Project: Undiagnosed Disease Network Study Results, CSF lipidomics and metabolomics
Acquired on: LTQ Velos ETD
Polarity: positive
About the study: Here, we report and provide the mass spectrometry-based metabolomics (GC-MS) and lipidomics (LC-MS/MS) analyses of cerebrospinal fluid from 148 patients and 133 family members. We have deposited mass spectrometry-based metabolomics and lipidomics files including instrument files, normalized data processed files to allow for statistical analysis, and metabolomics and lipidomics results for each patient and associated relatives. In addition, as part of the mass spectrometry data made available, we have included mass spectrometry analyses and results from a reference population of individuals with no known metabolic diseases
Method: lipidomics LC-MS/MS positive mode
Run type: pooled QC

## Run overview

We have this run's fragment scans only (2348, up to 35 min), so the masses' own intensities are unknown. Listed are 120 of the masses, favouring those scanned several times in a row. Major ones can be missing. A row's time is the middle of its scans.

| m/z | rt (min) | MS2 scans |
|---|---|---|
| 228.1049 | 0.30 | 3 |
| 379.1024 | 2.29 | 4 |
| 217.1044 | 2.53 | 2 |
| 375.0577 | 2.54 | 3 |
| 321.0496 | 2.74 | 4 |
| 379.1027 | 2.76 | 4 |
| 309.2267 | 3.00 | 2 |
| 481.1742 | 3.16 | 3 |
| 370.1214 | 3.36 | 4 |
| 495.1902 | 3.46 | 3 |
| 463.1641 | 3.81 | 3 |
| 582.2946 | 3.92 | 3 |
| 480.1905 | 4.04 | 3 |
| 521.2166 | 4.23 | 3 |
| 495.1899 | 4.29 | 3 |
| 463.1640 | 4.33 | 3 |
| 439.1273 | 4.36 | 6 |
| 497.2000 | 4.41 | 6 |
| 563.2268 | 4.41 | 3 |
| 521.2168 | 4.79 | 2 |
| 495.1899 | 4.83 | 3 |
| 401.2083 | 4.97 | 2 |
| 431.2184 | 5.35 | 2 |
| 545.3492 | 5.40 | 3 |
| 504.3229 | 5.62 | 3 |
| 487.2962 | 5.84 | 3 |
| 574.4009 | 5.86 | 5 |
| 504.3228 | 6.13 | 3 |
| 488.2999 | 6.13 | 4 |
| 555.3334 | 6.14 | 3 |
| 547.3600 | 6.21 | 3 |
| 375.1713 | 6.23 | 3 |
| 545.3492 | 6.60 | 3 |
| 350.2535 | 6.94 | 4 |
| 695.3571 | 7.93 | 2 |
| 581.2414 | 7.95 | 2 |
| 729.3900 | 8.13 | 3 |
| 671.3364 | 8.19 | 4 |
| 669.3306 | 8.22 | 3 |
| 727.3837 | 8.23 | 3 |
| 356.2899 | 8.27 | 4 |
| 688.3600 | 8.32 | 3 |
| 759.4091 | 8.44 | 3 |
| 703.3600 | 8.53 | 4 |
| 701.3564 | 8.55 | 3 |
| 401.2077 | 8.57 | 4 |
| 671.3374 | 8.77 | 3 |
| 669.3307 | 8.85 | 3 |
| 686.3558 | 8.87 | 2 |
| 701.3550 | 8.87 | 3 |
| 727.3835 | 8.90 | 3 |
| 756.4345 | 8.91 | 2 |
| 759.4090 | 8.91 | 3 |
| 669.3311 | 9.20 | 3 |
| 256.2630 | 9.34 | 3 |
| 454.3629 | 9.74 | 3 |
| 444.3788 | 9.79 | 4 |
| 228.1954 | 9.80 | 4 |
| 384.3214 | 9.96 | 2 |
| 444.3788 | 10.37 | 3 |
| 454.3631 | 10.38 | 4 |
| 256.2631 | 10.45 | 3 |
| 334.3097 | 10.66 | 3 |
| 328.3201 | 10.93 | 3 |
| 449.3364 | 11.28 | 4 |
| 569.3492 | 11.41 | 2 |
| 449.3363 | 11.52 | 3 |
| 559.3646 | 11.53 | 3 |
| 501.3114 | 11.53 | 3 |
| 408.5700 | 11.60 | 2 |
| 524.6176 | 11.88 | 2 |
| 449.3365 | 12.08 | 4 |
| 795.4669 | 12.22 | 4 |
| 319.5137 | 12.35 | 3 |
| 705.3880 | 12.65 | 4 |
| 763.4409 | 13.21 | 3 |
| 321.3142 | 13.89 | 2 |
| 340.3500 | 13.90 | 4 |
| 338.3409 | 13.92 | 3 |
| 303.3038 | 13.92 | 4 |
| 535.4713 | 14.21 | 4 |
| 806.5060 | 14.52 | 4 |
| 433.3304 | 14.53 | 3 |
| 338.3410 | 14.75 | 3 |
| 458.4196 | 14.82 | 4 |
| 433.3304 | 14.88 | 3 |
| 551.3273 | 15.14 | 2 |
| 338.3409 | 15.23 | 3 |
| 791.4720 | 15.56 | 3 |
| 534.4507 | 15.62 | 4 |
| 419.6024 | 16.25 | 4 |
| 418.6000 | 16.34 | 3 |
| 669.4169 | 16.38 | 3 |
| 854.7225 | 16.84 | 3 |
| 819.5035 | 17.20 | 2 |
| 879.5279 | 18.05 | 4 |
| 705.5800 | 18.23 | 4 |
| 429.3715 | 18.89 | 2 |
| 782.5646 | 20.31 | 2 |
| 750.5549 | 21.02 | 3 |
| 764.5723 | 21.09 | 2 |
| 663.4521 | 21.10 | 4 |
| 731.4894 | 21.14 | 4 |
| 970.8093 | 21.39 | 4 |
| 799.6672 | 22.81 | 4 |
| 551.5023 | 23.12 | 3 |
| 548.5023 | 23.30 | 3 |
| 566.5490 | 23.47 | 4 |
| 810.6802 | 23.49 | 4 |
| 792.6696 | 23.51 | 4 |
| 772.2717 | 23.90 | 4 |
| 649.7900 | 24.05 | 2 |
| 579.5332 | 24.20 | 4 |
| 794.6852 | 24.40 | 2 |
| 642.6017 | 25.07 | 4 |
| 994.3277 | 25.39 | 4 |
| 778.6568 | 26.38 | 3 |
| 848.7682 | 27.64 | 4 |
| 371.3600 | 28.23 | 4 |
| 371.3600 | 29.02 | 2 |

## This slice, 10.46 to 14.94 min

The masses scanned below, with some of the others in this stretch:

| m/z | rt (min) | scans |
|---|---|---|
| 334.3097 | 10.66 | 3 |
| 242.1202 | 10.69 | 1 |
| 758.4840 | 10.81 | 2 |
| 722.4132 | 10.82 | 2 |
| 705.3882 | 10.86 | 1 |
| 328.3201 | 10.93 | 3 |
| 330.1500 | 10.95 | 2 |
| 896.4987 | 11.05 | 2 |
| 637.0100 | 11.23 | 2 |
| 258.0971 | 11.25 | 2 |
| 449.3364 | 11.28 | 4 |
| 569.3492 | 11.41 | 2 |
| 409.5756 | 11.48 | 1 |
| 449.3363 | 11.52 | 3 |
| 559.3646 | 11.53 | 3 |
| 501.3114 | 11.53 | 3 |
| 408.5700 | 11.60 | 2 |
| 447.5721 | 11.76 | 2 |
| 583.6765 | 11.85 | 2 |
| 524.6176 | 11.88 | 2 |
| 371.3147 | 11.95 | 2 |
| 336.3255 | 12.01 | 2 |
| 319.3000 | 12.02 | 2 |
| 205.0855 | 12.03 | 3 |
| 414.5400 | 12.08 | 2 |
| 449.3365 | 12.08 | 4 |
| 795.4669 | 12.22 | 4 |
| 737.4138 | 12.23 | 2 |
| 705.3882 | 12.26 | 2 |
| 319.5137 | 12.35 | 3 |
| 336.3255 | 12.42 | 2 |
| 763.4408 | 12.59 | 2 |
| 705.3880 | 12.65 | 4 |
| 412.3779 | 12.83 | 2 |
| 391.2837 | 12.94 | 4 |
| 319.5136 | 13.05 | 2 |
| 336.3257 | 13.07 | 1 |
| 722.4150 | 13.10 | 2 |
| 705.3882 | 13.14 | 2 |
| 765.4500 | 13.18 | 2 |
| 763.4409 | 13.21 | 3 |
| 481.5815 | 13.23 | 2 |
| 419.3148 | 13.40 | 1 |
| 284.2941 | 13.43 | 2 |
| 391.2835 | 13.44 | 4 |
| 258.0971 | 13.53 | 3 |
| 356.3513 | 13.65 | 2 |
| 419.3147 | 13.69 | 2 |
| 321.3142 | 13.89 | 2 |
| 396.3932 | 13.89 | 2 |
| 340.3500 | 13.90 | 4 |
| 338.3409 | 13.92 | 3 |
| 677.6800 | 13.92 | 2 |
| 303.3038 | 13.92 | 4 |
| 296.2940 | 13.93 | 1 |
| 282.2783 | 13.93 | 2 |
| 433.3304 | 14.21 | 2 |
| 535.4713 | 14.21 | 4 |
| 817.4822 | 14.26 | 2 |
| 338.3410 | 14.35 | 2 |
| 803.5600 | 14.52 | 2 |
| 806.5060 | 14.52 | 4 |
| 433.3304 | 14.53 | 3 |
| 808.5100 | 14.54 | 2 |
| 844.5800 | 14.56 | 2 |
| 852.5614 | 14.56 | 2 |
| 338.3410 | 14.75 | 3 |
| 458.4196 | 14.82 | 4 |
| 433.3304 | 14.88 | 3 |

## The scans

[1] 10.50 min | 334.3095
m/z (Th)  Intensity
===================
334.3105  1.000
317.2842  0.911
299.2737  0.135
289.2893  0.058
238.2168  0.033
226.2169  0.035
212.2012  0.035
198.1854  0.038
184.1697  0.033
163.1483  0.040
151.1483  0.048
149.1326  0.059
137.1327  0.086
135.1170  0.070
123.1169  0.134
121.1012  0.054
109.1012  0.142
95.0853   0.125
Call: Composition C22H40NO+; not identified further. (p = 1.00).
Peak assignments: 95.0853 C7H11+ | 109.1012 C8H13+ | 121.1012 C9H13+ | 123.1169 C9H15+ | 135.1170 C10H15+ | 137.1327 C10H17+ | 149.1326 C11H17+ | 151.1483 C11H19+ | 163.1483 C12H19+ | 198.1854 C12H24NO+ | 289.2893 C21H37+ (CH3NO lost) | 299.2737 C22H35+ (H2O + NH3 lost) | 317.2842 C22H37O+ (NH3 lost) | 334.3105 C22H40NO+ precursor

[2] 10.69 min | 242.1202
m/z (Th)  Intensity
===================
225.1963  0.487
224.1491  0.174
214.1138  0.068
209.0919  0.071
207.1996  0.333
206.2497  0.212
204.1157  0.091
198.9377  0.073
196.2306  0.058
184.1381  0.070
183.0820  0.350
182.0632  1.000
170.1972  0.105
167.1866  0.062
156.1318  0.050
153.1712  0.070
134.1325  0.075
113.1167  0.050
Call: Ion formula probably C12H20NO2S+. Much of the strong signal is not assigned to this ion.

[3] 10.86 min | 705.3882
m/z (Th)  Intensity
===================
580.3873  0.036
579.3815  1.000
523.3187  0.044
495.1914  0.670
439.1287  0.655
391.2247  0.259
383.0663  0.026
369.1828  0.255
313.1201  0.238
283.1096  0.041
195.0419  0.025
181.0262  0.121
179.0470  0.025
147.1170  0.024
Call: Ion formula probably C42H54N2NaO6+. Another ion of the same compound would help confirm this. (p = 0.56).
Peak assignments: 181.0262 C10H6NaO2+ | 283.1096 C19H16NaO+ | 313.1201 C20H18NaO2+ | 369.1828 C24H26NaO2+ | 391.2247 C24H32NaO3+ | 439.1287 C26H19N2O5+ | 495.1914 C30H27N2O5+

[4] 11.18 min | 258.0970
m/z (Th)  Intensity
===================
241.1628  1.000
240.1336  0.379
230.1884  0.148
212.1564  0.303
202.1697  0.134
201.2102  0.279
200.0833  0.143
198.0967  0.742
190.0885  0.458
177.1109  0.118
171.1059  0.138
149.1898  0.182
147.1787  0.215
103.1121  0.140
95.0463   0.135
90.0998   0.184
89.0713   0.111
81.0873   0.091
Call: Small ions: 103.1121 C6H15O+, 89.0713 C3H9N2O+. Formula: undetermined. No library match.

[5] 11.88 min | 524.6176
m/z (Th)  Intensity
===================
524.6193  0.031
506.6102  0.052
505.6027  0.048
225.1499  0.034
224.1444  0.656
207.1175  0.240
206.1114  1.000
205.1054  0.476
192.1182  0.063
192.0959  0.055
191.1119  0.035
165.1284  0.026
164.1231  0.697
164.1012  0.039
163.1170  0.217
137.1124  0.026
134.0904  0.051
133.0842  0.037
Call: Reads as inorganic or metal-containing ion. A better scan would help confirm this. (p = 0.78)

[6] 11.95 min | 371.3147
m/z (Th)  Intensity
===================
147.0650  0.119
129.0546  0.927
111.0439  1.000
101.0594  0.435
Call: Tentatively Di(2-ethylhexyl) adipate, CCCCC(CC)COC(=O)CCCCC(=O)OCC(CC)CCCC (C22H42O4, [M+H]+). (p = 0.56). Likely class: Fatty Acyls.
Structure candidates for C22H42O4 [M+H]+, most likely first: Di(2-ethylhexyl) adipate, CCCCC(CC)COC(=O)CCCCC(=O)OCC(CC)CCCC (0.56) | Dioctyl adipate, CCCCCCCCOC(=O)CCCCC(=O)OCCCCCCCC (0.10) | none of these (0.34)
Peak assignments: 101.0594 C5H9O2+ | 111.0439 C6H7O2+ | 129.0546 C6H9O3+ | 147.0650 C6H11O4+

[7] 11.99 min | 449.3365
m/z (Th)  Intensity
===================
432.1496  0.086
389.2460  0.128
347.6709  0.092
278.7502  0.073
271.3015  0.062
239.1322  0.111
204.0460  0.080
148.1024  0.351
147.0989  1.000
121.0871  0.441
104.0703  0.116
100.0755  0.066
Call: Small ions: 104.0703 C4H10NO2+, 100.0755 C5H10NO+. Formula: undetermined. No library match.

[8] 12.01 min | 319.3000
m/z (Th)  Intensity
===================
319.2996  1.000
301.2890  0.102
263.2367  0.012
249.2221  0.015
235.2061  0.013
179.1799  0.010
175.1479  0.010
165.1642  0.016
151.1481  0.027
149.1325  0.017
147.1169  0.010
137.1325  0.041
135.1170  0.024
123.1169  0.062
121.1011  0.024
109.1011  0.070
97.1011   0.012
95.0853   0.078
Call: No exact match. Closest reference: FA 20:2 ([M+H-H2O]+ 291.2682), shifted by +28.0313 (+C2H4). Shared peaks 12, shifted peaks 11. That gives C22H39O+. Suggests C2H4 more (chain two carbons longer, or two methyls). The formula is firmer than the structure.
Peak assignments: 95.0853 C7H11+ | 97.1011 C7H13+ | 109.1011 C8H13+ | 121.1011 C9H13+ | 123.1169 C9H15+ | 135.1170 C10H15+ | 137.1325 C10H17+ | 147.1169 C11H15+ | 149.1325 C11H17+ | 151.1481 C11H19+ | 165.1642 C12H21+ | 175.1479 C13H19+ | 179.1799 C13H23+ | 301.2890 C22H37+ (H2O lost) | 319.2996 C22H39O+ precursor

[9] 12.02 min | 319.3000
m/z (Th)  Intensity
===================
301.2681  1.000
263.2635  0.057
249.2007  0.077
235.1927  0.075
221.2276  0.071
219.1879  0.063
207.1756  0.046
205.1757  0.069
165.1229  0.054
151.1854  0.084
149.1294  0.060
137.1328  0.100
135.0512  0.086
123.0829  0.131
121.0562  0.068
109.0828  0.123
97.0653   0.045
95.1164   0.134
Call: Composition C22H39O+; not identified further. A better scan would help confirm this. Much of the strong signal is not assigned to this ion.

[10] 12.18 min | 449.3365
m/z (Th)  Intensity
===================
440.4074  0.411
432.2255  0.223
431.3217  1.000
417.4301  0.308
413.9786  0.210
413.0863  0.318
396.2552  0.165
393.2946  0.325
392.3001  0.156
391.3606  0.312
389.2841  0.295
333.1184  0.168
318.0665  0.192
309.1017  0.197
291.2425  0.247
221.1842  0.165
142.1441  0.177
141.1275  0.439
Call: Ion formula probably C26H45N2O4+. Much of the strong signal is not assigned to this ion.

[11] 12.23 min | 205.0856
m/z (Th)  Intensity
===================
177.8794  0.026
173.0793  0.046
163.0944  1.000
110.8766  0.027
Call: Ion formula probably C12H13O3+. A better scan would help confirm this. Much of the strong signal is not assigned to this ion.

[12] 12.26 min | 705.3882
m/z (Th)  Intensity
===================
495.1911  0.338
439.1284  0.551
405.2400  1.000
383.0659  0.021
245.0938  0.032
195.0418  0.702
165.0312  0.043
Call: Ranked ion formulas (unconfirmed): C35H63O10P2+ 0.11. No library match.

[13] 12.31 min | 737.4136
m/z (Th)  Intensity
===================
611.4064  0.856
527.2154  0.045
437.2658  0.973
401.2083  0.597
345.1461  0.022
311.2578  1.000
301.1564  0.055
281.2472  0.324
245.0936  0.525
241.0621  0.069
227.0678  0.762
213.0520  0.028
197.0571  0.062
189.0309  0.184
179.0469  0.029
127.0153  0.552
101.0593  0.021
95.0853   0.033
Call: Ranked ion formulas (unconfirmed): C36H67O11P2+ 0.24. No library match.

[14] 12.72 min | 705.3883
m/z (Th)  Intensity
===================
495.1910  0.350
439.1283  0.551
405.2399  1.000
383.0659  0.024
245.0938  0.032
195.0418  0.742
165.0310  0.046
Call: Ranked ion formulas (unconfirmed): C35H63O10P2+ 0.12. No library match.

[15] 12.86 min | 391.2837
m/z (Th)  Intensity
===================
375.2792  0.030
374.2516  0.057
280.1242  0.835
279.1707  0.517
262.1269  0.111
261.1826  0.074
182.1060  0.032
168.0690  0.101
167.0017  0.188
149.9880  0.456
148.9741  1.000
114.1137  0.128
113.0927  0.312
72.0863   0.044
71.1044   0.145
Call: Ion formula probably C24H39O4+. A better scan would help confirm this. Much of the strong signal is not assigned to this ion.

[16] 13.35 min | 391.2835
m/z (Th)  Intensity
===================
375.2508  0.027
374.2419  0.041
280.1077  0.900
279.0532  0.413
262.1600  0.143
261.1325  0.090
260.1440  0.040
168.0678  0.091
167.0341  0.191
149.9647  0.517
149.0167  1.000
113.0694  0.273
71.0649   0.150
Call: Ion formula probably C24H39O4+. A better scan would help confirm this. Much of the strong signal is not assigned to this ion.

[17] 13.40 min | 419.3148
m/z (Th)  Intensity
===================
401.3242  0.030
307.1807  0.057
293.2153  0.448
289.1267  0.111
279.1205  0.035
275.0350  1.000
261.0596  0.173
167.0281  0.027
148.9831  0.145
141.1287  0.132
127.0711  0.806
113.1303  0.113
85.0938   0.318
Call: Composition C26H43O4+; not identified further. A better scan would help confirm this. Much of the strong signal is not assigned to this ion.

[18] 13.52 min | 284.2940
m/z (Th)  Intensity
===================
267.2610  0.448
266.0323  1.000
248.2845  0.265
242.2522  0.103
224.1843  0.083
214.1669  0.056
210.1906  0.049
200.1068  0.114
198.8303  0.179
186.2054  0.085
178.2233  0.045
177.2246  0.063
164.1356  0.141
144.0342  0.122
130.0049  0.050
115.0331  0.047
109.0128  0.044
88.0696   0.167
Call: Ion formula probably C18H38NO+.

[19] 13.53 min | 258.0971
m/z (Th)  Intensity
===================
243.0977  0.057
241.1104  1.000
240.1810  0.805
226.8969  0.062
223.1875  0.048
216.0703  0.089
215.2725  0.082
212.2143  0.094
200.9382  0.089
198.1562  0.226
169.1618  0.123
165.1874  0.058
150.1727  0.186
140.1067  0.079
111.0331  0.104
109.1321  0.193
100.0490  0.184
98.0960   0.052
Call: Small ions: 140.1067 C8H14NO+, 98.0960 C6H12N+. Formula: undetermined. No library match.

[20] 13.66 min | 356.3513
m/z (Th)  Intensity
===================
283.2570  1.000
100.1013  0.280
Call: Ion formula probably C22H46NO2+. Much of the strong signal is not assigned to this ion.

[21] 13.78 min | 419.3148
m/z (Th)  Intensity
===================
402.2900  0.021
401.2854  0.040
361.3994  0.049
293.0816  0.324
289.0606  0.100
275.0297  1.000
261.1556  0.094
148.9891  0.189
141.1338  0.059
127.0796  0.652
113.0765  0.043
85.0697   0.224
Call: Ion formula probably C26H43O4+. A better scan would help confirm this. Much of the strong signal is not assigned to this ion.

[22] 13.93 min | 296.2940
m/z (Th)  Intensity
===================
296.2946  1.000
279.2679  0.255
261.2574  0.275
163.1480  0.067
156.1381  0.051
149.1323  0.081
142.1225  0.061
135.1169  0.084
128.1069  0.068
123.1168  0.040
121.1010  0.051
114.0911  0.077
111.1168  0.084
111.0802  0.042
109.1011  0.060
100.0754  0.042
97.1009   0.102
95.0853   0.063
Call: Composition C19H38NO+; not identified further. (p = 1.00).
Peak assignments: 95.0853 C7H11+ | 97.1009 C7H13+ | 100.0754 C5H10NO+ | 109.1011 C8H13+ | 111.0802 C7H11O+ | 111.1168 C8H15+ | 114.0911 C6H12NO+ | 121.1010 C9H13+ | 123.1168 C9H15+ | 128.1069 C7H14NO+ | 135.1169 C10H15+ | 142.1225 C8H16NO+ | 149.1323 C11H17+ | 156.1381 C9H18NO+ | 261.2574 C19H33+ (H2O + NH3 lost) | 279.2679 C19H35O+ (NH3 lost) | 296.2946 C19H38NO+ precursor

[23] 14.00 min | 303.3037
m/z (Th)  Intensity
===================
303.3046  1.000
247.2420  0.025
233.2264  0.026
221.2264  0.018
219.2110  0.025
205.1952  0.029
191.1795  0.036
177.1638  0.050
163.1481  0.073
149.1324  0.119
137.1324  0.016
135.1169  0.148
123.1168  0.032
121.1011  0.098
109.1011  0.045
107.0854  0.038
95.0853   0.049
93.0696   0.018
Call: Composition C22H39+; not identified further. (p = 1.00).
Peak assignments: 93.0696 C7H9+ | 95.0853 C7H11+ | 107.0854 C8H11+ | 109.1011 C8H13+ | 121.1011 C9H13+ | 123.1168 C9H15+ | 135.1169 C10H15+ | 137.1324 C10H17+ | 149.1324 C11H17+ | 163.1481 C12H19+ | 177.1638 C13H21+ | 191.1795 C14H23+ | 205.1952 C15H25+ (C7H14 lost) | 219.2110 C16H27+ (C6H12 lost) | 221.2264 C16H29+ (C6H10 lost) | 233.2264 C17H29+ (C5H10 lost) | 247.2420 C18H31+ (C4H8 lost) | 303.3046 C22H39+ precursor

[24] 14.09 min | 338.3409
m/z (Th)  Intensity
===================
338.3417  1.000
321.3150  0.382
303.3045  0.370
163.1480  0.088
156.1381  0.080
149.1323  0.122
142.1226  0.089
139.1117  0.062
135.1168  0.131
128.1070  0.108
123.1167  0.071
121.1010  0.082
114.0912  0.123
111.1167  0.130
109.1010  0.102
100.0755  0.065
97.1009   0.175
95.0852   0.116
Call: [M+H]+ of FA 22:1 amide, C22H43NO; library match, given at the level the spectrum supports. The chain is known only by its carbons and double bonds. Compound class: fatty acid amide.
Peak assignments: 97.1009 C7H13+ | 109.1010 C8H13+ | 111.1167 C8H15+ | 114.0912 C6H12NO+ | 121.1010 C9H13+ | 123.1167 C9H15+ | 128.1070 C7H14NO+ | 135.1168 C10H15+ | 139.1117 C9H15O+ | 142.1226 C8H16NO+ | 149.1323 C11H17+ | 156.1381 C9H18NO+ | 163.1480 C12H19+ | 303.3045 C22H39+ (H2O + NH3 lost) | 321.3150 C22H41O+ (NH3 lost) | 338.3417 C22H44NO+ precursor

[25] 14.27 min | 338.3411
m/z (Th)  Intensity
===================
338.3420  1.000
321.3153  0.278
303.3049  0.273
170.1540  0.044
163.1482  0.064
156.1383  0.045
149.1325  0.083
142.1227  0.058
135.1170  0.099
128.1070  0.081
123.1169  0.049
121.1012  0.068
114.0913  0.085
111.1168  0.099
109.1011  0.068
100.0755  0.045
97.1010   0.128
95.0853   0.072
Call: [M+H]+ of FA 22:1 amide, C22H43NO; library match, given at the level the spectrum supports. The chain is known only by its carbons and double bonds. (fatty acid amide).
Peak assignments: 97.1010 C7H13+ | 109.1011 C8H13+ | 111.1168 C8H15+ | 114.0913 C6H12NO+ | 121.1012 C9H13+ | 123.1169 C9H15+ | 128.1070 C7H14NO+ | 135.1170 C10H15+ | 142.1227 C8H16NO+ | 149.1325 C11H17+ | 156.1383 C9H18NO+ | 163.1482 C12H19+ | 170.1540 C10H20NO+ | 303.3049 C22H39+ (H2O + NH3 lost) | 321.3153 C22H41O+ (NH3 lost) | 338.3420 C22H44NO+ precursor

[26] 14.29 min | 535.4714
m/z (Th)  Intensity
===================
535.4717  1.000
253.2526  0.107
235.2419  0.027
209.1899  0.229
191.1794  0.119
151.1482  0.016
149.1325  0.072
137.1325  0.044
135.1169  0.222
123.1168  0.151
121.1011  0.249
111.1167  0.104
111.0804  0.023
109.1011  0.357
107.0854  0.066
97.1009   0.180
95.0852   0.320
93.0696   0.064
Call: Composition C34H63O4+; not identified further. (p = 0.95). Likely class: Glycerolipids.
Peak assignments: 93.0696 C7H9+ | 95.0852 C7H11+ | 97.1009 C7H13+ | 107.0854 C8H11+ | 109.1011 C8H13+ | 111.0804 C7H11O+ | 111.1167 C8H15+ | 121.1011 C9H13+ | 123.1168 C9H15+ | 135.1169 C10H15+ | 137.1325 C10H17+ | 149.1325 C11H17+ | 151.1482 C11H19+ | 191.1794 C14H23+ | 209.1899 C14H25O+ | 235.2419 C17H31+ | 253.2526 C17H33O+ | 535.4717 C34H63O4+ precursor

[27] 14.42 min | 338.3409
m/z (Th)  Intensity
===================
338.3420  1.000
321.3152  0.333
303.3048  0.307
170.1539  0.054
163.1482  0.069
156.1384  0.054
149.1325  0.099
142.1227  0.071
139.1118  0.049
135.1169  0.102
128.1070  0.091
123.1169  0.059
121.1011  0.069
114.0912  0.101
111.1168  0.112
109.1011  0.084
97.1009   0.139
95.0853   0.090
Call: FA 22:1 amide, C22H43NO, [M+H]+ (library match). Double-bond position and branching are not determined. Compound class: fatty acid amide.
Peak assignments: 97.1009 C7H13+ | 109.1011 C8H13+ | 111.1168 C8H15+ | 114.0912 C6H12NO+ | 121.1011 C9H13+ | 123.1169 C9H15+ | 128.1070 C7H14NO+ | 135.1169 C10H15+ | 139.1118 C9H15O+ | 142.1227 C8H16NO+ | 149.1325 C11H17+ | 156.1384 C9H18NO+ | 163.1482 C12H19+ | 170.1539 C10H20NO+ | 303.3048 C22H39+ (H2O + NH3 lost) | 321.3152 C22H41O+ (NH3 lost) | 338.3420 C22H44NO+ precursor

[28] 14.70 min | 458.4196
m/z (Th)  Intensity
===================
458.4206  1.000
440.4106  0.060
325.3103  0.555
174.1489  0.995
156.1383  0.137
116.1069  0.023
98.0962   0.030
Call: C27H56NO4+; most likely C27H55NO4 as [M+H]+. No structure assigned. (p = 0.94). Likely class: Fatty Acyls.
Structure candidates for C27H55NO4 [M+H]+, most likely first: CCCCCCCCCCCCCCCCCC(=O)OC(C)CN(CC(C)O)CC(C)O (in silico) (0.10) | none of these (0.90)
Peak assignments: 156.1383 C9H18NO+ | 174.1489 C9H20NO2+ | 325.3103 C21H41O2+ | 440.4106 C27H54NO3+ (H2O lost) | 458.4206 C27H56NO4+ precursor

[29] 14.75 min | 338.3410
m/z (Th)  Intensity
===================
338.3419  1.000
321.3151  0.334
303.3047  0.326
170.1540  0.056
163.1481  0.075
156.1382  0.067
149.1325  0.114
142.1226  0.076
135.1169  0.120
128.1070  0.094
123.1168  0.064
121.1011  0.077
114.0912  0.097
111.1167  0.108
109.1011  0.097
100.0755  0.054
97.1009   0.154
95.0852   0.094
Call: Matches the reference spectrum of FA 22:1 amide: C22H43NO, ion [M+H]+. Belongs to fatty acid amide.
Peak assignments: 97.1009 C7H13+ | 109.1011 C8H13+ | 111.1167 C8H15+ | 114.0912 C6H12NO+ | 121.1011 C9H13+ | 123.1168 C9H15+ | 128.1070 C7H14NO+ | 135.1169 C10H15+ | 142.1226 C8H16NO+ | 149.1325 C11H17+ | 156.1382 C9H18NO+ | 163.1481 C12H19+ | 170.1540 C10H20NO+ | 303.3047 C22H39+ (H2O + NH3 lost) | 321.3151 C22H41O+ (NH3 lost) | 338.3419 C22H44NO+ precursor

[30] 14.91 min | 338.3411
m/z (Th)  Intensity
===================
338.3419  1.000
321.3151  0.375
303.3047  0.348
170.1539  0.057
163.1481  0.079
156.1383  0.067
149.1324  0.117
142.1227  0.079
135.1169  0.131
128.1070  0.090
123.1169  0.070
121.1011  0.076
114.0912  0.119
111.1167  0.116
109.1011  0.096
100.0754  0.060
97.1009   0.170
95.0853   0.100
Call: Lipid FA 22:1 amide (C22H43NO, [M+H]+), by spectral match. Class: fatty acid amide.
Peak assignments: 97.1009 C7H13+ | 109.1011 C8H13+ | 111.1167 C8H15+ | 114.0912 C6H12NO+ | 121.1011 C9H13+ | 123.1169 C9H15+ | 128.1070 C7H14NO+ | 135.1169 C10H15+ | 142.1227 C8H16NO+ | 149.1324 C11H17+ | 156.1383 C9H18NO+ | 163.1481 C12H19+ | 170.1539 C10H20NO+ | 303.3047 C22H39+ (H2O + NH3 lost) | 321.3151 C22H41O+ (NH3 lost) | 338.3419 C22H44NO+ precursor

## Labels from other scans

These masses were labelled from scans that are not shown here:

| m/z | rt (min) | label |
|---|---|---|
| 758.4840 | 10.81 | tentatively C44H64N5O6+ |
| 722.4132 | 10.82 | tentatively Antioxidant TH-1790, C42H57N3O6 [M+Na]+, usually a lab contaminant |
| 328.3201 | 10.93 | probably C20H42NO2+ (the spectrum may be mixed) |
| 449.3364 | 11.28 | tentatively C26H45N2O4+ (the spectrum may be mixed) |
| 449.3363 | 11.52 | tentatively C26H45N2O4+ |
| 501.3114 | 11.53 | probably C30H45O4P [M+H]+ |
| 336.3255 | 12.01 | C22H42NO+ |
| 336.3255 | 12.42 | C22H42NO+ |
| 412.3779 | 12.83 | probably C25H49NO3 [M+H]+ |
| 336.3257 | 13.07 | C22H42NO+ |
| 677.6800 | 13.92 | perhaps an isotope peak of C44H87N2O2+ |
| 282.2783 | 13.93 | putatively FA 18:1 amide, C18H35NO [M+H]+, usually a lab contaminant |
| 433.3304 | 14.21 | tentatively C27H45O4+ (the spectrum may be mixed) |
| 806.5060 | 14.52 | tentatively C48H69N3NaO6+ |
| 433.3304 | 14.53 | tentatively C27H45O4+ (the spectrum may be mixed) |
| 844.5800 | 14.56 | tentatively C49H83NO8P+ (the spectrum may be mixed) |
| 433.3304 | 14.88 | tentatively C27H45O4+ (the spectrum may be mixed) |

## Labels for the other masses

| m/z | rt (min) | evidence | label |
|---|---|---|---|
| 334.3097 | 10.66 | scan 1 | C22H40NO+ |
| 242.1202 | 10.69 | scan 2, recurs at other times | tentatively C12H20NO2S+ (the spectrum may be mixed) (perhaps background, or a peak's tail) |
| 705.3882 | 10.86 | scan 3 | tentatively C42H54N2NaO6+ |
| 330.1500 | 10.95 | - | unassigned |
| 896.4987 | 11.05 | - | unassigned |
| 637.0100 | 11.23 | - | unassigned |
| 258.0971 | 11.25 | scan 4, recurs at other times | unassigned (perhaps background, or a peak's tail) |
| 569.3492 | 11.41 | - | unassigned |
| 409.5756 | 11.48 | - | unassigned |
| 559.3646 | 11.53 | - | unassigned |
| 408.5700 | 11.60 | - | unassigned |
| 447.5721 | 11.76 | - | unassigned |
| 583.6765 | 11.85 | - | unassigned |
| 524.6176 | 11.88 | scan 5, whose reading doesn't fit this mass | unassigned |
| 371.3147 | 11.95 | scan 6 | tentatively Di(2-ethylhexyl) adipate, C22H42O4 [M+H]+, usually a lab contaminant |
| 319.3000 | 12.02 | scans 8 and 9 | C22H39O+ |
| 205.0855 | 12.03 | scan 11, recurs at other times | tentatively C12H13O3+ (the spectrum may be mixed) (perhaps background, or a peak's tail) |
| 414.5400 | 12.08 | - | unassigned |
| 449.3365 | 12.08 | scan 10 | tentatively C26H45N2O4+ (the spectrum may be mixed) |
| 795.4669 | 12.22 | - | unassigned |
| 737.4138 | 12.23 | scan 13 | unassigned |
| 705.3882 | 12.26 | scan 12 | unassigned |
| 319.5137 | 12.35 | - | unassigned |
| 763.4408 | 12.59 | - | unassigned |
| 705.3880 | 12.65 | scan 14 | unassigned |
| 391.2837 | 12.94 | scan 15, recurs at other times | tentatively C24H39O4+ (the spectrum may be mixed) (perhaps background, or a peak's tail) |
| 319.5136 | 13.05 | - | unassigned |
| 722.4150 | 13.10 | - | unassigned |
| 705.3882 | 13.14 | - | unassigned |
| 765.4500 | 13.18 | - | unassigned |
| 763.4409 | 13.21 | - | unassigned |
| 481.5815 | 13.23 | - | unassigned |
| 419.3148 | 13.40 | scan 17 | probably C26H43O4+ (the spectrum may be mixed) |
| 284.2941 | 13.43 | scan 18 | tentatively C18H38NO+ |
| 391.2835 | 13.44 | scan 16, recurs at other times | tentatively C24H39O4+ (the spectrum may be mixed) (perhaps background, or a peak's tail) |
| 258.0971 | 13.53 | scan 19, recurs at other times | unassigned (perhaps background, or a peak's tail) |
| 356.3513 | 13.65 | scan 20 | tentatively C22H46NO2+ (the spectrum may be mixed) |
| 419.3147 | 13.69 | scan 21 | tentatively C26H43O4+ (the spectrum may be mixed) |
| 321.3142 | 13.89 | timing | probably [M+H-NH3]+ of the molecule that gives 338.3409 (putatively FA 22:1 amide), usually a lab contaminant |
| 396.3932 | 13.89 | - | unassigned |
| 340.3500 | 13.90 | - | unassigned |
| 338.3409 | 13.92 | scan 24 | putatively FA 22:1 amide, C22H43NO [M+H]+, usually a lab contaminant |
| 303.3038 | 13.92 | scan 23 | C22H39+ |
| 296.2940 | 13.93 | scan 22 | C19H38NO+ |
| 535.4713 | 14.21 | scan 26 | C34H63O4+ |
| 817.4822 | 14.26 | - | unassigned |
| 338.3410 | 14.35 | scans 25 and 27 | putatively FA 22:1 amide, C22H43NO [M+H]+, usually a lab contaminant |
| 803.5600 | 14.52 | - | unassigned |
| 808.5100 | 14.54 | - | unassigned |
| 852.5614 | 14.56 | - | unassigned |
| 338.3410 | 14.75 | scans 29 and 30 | putatively FA 22:1 amide, C22H43NO [M+H]+, usually a lab contaminant |
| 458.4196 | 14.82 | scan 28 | probably C27H55NO4 [M+H]+ |

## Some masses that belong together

- At 13.92 min, 2 masses probably come from one molecule, putatively FA 22:1 amide (C22H43NO), usually a lab contaminant: 338.3409 [M+H]+ and 321.3142 [M+H-NH3]+.